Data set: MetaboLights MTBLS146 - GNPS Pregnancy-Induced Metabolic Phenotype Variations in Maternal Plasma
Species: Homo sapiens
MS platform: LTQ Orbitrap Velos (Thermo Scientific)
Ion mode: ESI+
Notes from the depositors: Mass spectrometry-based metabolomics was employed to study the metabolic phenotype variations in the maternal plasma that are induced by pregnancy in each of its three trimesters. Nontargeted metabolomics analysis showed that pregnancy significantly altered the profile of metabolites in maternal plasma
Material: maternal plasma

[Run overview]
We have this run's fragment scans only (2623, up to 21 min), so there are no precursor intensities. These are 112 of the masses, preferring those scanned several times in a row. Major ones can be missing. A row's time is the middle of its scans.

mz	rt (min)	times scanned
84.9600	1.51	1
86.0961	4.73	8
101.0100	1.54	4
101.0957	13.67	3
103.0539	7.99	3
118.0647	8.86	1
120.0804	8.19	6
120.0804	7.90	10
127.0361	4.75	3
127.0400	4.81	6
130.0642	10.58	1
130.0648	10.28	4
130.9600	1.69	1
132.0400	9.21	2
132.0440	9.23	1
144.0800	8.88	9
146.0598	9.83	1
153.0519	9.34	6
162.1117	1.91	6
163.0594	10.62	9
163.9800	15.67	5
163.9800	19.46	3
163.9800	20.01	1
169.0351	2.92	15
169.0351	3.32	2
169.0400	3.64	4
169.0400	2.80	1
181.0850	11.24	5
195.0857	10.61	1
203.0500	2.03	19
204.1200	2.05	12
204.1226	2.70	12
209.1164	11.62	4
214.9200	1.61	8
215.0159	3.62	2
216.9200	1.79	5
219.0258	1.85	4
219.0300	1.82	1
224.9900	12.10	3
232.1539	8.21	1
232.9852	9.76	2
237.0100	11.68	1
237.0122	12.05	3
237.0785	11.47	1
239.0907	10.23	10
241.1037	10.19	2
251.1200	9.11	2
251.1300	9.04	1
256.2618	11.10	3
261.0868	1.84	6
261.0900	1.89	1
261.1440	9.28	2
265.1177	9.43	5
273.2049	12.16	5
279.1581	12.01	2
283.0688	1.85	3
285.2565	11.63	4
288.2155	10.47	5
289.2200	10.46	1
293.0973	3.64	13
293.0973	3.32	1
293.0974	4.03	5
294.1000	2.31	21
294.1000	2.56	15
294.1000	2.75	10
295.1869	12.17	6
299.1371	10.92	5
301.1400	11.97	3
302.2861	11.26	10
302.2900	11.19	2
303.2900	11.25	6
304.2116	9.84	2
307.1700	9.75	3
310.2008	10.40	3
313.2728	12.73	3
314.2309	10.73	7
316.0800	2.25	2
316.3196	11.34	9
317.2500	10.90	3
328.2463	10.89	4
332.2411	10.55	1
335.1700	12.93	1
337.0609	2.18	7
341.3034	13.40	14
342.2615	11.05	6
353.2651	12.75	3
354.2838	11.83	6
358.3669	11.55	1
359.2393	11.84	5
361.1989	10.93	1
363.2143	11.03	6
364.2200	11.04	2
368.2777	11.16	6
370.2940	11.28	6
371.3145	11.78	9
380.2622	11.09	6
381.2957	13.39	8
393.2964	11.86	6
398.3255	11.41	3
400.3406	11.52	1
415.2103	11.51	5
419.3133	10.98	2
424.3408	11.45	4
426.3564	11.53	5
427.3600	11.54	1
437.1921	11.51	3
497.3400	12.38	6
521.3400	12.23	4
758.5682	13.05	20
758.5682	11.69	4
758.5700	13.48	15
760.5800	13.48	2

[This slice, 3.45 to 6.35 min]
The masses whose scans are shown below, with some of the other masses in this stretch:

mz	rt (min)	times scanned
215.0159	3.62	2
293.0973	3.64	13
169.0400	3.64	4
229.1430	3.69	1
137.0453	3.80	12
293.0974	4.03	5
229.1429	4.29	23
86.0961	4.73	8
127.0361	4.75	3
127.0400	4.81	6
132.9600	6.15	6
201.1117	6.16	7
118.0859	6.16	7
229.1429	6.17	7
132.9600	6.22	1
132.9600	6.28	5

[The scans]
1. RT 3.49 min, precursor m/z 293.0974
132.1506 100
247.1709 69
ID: Ion formula probably C10H17N2O8+. This ion alone may not settle the call. Much of the strong signal is not assigned to this ion.

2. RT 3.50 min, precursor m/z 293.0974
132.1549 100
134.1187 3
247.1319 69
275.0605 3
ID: Ion formula probably C10H17N2O8+. This ion alone may not settle the call. Much of the strong signal is not assigned to this ion.

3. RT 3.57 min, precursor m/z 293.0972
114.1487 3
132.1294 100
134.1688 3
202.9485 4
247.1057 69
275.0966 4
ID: Likely metal adduct ion. A better scan would help confirm this. Estimated probability 0.80.

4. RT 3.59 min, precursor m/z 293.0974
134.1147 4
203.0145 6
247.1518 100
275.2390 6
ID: Ion formula probably C10H17N2O8+. This ion alone may not settle the call. Much of the strong signal is not assigned to this ion.

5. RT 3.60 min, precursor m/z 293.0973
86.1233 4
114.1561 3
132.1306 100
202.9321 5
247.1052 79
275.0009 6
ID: Likely metal adduct ion. A better scan would help confirm this. Estimated probability 0.81.

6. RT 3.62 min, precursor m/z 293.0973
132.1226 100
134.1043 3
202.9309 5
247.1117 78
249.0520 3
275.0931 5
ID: Likely metal adduct ion. A better scan would help confirm this. Estimated probability 0.81.

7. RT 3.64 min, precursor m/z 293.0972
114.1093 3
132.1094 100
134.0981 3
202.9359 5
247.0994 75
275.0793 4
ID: Ion formula probably C10H17N2O8+. This ion alone may not settle the call.

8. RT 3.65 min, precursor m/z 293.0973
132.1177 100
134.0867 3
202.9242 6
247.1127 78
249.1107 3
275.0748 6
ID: Likely metal adduct ion. A better scan would help confirm this. Estimated probability 0.80.

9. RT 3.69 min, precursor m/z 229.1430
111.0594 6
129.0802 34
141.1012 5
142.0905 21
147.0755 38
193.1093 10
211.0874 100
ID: The ion is C12H21O4+. A better scan would help confirm this. Much of the strong signal is not assigned to this ion.

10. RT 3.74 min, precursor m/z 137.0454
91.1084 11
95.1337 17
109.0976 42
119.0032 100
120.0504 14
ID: Ion formula probably C5H5N4O+. A better scan would help confirm this. Much of the strong signal is not assigned to this ion.

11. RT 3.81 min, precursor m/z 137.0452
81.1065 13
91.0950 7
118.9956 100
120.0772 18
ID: Ion formula probably C5H5N4O+. A better scan would help confirm this. Much of the strong signal is not assigned to this ion.

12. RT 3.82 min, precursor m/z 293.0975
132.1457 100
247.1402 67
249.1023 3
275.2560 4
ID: Ion formula probably C10H17N2O8+. This ion alone may not settle the call. Much of the strong signal is not assigned to this ion.

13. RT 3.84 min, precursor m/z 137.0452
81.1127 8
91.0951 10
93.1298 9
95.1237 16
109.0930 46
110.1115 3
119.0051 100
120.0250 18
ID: Ion formula probably C5H5N4O+. A better scan would help confirm this. Much of the strong signal is not assigned to this ion.

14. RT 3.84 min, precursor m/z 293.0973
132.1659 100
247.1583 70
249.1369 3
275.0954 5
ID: Likely metal adduct ion. A better scan would help confirm this. Estimated probability 0.80.

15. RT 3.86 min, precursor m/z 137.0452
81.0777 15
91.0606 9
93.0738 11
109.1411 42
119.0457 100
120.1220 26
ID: Ion formula probably C5H5N4O+. A better scan would help confirm this. Much of the strong signal is not assigned to this ion.

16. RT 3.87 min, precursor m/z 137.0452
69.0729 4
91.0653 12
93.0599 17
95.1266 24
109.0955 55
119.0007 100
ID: Ion formula probably C4H9O5+. A better scan would help confirm this. Much of the strong signal is not assigned to this ion.

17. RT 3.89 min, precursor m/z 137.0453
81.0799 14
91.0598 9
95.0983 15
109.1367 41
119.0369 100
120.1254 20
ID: Ion formula probably C5H5N4O+. A better scan would help confirm this.

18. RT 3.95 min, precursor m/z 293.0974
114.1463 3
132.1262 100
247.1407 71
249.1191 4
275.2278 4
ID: Ion formula probably C10H17N2O8+. This ion alone may not settle the call.

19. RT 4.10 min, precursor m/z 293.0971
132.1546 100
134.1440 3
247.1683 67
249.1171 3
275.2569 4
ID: Ion formula probably C10H17N2O8+. This ion alone may not settle the call. Much of the strong signal is not assigned to this ion.

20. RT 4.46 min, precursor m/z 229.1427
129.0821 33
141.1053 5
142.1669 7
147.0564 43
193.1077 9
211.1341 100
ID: Ion C12H21O4+, likely [M+H]+ of C12H20O4; structure open. Estimated probability 0.72.
Assigned peaks: 211.1341: C12H19O3+ loss of H2O

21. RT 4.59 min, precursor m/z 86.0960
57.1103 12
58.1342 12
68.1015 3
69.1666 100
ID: Ion formula probably C5H12N+. A better scan would help confirm this. Much of the strong signal is not assigned to this ion.

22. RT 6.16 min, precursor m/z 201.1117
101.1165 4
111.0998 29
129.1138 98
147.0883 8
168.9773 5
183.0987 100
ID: Ion formula probably C10H17O4+. A better scan would help confirm this. Much of the strong signal is not assigned to this ion.

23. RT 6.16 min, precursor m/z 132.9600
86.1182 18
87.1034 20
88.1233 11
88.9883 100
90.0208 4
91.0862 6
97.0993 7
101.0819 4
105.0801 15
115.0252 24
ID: Likely inorganic or metal-containing ion. A better scan would help confirm this. Estimated probability 0.78.

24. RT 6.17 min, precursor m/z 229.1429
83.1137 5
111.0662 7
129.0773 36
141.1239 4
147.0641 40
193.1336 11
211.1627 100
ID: The ion is C12H21O4+. A better scan would help confirm this. Much of the strong signal is not assigned to this ion.

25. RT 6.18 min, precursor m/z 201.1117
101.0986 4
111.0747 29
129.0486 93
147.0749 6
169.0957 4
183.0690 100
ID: Ion formula probably C10H17O4+. A better scan would help confirm this. Much of the strong signal is not assigned to this ion.

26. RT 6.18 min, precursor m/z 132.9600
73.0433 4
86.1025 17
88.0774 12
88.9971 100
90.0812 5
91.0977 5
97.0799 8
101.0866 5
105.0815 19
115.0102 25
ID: Likely inorganic or metal-containing ion. A better scan would help confirm this. Estimated probability 0.78.

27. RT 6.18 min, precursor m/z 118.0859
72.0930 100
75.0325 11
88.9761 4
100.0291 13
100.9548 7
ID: The ion is C5H12NO2+.

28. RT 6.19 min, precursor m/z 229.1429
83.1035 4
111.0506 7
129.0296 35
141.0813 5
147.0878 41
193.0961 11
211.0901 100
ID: Ion formula probably C12H21O4+. A better scan would help confirm this. Much of the strong signal is not assigned to this ion.

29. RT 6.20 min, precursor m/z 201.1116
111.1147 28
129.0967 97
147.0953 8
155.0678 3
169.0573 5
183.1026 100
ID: Ion formula probably C10H17O4+. A better scan would help confirm this. Much of the strong signal is not assigned to this ion.

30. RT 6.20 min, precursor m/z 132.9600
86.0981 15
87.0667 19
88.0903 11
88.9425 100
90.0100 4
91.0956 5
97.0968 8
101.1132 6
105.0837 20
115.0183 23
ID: Likely inorganic or metal-containing ion. A better scan would help confirm this. Estimated probability 0.58.

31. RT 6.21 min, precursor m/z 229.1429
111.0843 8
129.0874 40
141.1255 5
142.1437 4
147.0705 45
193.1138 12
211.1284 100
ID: Ion formula probably C12H21O4+. A better scan would help confirm this. Much of the strong signal is not assigned to this ion.

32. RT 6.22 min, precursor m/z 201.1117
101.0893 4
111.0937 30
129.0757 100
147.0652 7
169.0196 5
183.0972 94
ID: Ion formula probably C10H17O4+. A better scan would help confirm this. Much of the strong signal is not assigned to this ion.

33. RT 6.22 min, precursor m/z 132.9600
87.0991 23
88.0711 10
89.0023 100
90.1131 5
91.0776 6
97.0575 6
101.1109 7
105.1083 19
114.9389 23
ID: Likely inorganic or metal-containing ion. A better scan would help confirm this. Estimated probability 0.78.

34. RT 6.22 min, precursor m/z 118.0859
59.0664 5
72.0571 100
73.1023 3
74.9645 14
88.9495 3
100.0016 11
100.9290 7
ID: Ion formula probably C5H12NO2+. A better scan would help confirm this. Estimated probability 0.81.

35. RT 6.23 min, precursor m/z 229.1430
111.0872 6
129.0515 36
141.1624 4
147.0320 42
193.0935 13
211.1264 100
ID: Ion formula probably C12H21O4+. A better scan would help confirm this. Much of the strong signal is not assigned to this ion.

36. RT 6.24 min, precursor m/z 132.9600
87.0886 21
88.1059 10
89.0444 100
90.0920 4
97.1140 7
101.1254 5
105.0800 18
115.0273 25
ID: Likely inorganic or metal-containing ion. A better scan would help confirm this. Estimated probability 0.78.

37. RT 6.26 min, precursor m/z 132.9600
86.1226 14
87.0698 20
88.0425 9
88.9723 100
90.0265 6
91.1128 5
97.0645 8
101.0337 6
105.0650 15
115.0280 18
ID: Likely inorganic or metal-containing ion. A better scan would help confirm this. Estimated probability 0.78.

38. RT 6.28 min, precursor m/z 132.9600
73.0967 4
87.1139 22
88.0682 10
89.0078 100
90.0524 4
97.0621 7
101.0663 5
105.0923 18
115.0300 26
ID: Likely inorganic or metal-containing ion. A better scan would help confirm this. Estimated probability 0.78.

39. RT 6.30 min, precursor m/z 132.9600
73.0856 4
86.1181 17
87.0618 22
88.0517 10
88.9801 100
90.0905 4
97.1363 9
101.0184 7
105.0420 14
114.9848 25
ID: Likely inorganic or metal-containing ion. A better scan would help confirm this. Estimated probability 0.78.

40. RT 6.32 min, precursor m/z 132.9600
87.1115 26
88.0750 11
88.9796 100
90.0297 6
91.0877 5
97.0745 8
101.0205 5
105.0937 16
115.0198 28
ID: Likely inorganic or metal-containing ion. A better scan would help confirm this. Estimated probability 0.78.

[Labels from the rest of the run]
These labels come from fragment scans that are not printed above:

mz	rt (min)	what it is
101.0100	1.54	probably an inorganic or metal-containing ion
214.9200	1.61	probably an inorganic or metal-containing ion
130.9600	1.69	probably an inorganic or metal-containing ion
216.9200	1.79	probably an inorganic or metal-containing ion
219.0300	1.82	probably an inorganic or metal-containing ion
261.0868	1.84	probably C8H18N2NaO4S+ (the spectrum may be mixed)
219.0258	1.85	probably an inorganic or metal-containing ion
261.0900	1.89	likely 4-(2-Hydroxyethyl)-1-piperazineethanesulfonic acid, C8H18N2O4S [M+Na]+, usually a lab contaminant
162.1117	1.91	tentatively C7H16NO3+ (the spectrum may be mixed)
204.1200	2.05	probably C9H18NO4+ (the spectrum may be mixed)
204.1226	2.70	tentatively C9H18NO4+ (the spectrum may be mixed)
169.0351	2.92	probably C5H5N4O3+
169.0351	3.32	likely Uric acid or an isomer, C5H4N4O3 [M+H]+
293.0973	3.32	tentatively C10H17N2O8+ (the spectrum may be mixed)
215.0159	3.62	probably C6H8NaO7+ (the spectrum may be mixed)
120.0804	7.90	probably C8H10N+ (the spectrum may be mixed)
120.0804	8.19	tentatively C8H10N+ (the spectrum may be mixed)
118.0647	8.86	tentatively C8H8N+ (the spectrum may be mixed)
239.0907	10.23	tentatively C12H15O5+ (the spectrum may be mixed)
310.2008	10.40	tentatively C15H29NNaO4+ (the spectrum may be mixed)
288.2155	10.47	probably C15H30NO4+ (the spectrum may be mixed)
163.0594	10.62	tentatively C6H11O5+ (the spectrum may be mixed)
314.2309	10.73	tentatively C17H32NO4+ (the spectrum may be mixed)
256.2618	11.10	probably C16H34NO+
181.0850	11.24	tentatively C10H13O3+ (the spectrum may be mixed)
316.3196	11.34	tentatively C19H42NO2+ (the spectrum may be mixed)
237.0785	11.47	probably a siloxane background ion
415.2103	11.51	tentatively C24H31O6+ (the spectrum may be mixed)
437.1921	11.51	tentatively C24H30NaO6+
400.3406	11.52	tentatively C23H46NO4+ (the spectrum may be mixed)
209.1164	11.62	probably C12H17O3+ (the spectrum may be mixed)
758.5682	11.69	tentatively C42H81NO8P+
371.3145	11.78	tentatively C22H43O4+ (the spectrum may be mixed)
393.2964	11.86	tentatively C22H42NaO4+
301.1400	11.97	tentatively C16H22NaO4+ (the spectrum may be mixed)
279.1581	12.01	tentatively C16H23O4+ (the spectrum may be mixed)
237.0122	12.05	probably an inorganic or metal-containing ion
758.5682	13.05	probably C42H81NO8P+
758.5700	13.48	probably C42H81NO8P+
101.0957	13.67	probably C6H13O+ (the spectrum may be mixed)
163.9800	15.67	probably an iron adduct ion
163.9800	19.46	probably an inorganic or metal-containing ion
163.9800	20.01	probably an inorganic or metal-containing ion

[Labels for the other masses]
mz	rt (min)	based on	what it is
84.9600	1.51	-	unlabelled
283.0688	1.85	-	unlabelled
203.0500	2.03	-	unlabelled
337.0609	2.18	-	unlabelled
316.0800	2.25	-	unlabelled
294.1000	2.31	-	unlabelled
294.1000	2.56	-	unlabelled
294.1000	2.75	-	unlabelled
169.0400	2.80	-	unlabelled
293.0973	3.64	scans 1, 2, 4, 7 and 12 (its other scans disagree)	tentatively C10H17N2O8+ (the spectrum may be mixed)
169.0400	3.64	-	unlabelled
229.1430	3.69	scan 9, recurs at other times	probably C12H21O4+ (the spectrum may be mixed) (perhaps background, or a peak's tail)
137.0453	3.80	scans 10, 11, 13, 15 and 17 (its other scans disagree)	tentatively C5H5N4O+ (the spectrum may be mixed)
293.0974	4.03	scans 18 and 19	tentatively C10H17N2O8+
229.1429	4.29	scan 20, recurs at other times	probably C12H20O4 [M+H]+ (perhaps background, or a peak's tail)
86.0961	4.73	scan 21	tentatively C5H12N+ (the spectrum may be mixed)
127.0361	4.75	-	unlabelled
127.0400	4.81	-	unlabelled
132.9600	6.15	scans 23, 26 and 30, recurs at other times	probably an inorganic or metal-containing ion (perhaps background, or a peak's tail)
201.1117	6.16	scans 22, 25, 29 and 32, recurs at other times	tentatively C10H17O4+ (the spectrum may be mixed) (perhaps background, or a peak's tail)
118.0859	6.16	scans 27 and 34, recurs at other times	probably C5H12NO2+ (perhaps background, or a peak's tail)
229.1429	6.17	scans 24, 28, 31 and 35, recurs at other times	probably C12H21O4+ (the spectrum may be mixed) (perhaps background, or a peak's tail)
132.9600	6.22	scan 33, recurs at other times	probably an inorganic or metal-containing ion (perhaps background, or a peak's tail)
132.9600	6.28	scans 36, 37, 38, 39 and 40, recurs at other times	probably an inorganic or metal-containing ion (perhaps background, or a peak's tail)
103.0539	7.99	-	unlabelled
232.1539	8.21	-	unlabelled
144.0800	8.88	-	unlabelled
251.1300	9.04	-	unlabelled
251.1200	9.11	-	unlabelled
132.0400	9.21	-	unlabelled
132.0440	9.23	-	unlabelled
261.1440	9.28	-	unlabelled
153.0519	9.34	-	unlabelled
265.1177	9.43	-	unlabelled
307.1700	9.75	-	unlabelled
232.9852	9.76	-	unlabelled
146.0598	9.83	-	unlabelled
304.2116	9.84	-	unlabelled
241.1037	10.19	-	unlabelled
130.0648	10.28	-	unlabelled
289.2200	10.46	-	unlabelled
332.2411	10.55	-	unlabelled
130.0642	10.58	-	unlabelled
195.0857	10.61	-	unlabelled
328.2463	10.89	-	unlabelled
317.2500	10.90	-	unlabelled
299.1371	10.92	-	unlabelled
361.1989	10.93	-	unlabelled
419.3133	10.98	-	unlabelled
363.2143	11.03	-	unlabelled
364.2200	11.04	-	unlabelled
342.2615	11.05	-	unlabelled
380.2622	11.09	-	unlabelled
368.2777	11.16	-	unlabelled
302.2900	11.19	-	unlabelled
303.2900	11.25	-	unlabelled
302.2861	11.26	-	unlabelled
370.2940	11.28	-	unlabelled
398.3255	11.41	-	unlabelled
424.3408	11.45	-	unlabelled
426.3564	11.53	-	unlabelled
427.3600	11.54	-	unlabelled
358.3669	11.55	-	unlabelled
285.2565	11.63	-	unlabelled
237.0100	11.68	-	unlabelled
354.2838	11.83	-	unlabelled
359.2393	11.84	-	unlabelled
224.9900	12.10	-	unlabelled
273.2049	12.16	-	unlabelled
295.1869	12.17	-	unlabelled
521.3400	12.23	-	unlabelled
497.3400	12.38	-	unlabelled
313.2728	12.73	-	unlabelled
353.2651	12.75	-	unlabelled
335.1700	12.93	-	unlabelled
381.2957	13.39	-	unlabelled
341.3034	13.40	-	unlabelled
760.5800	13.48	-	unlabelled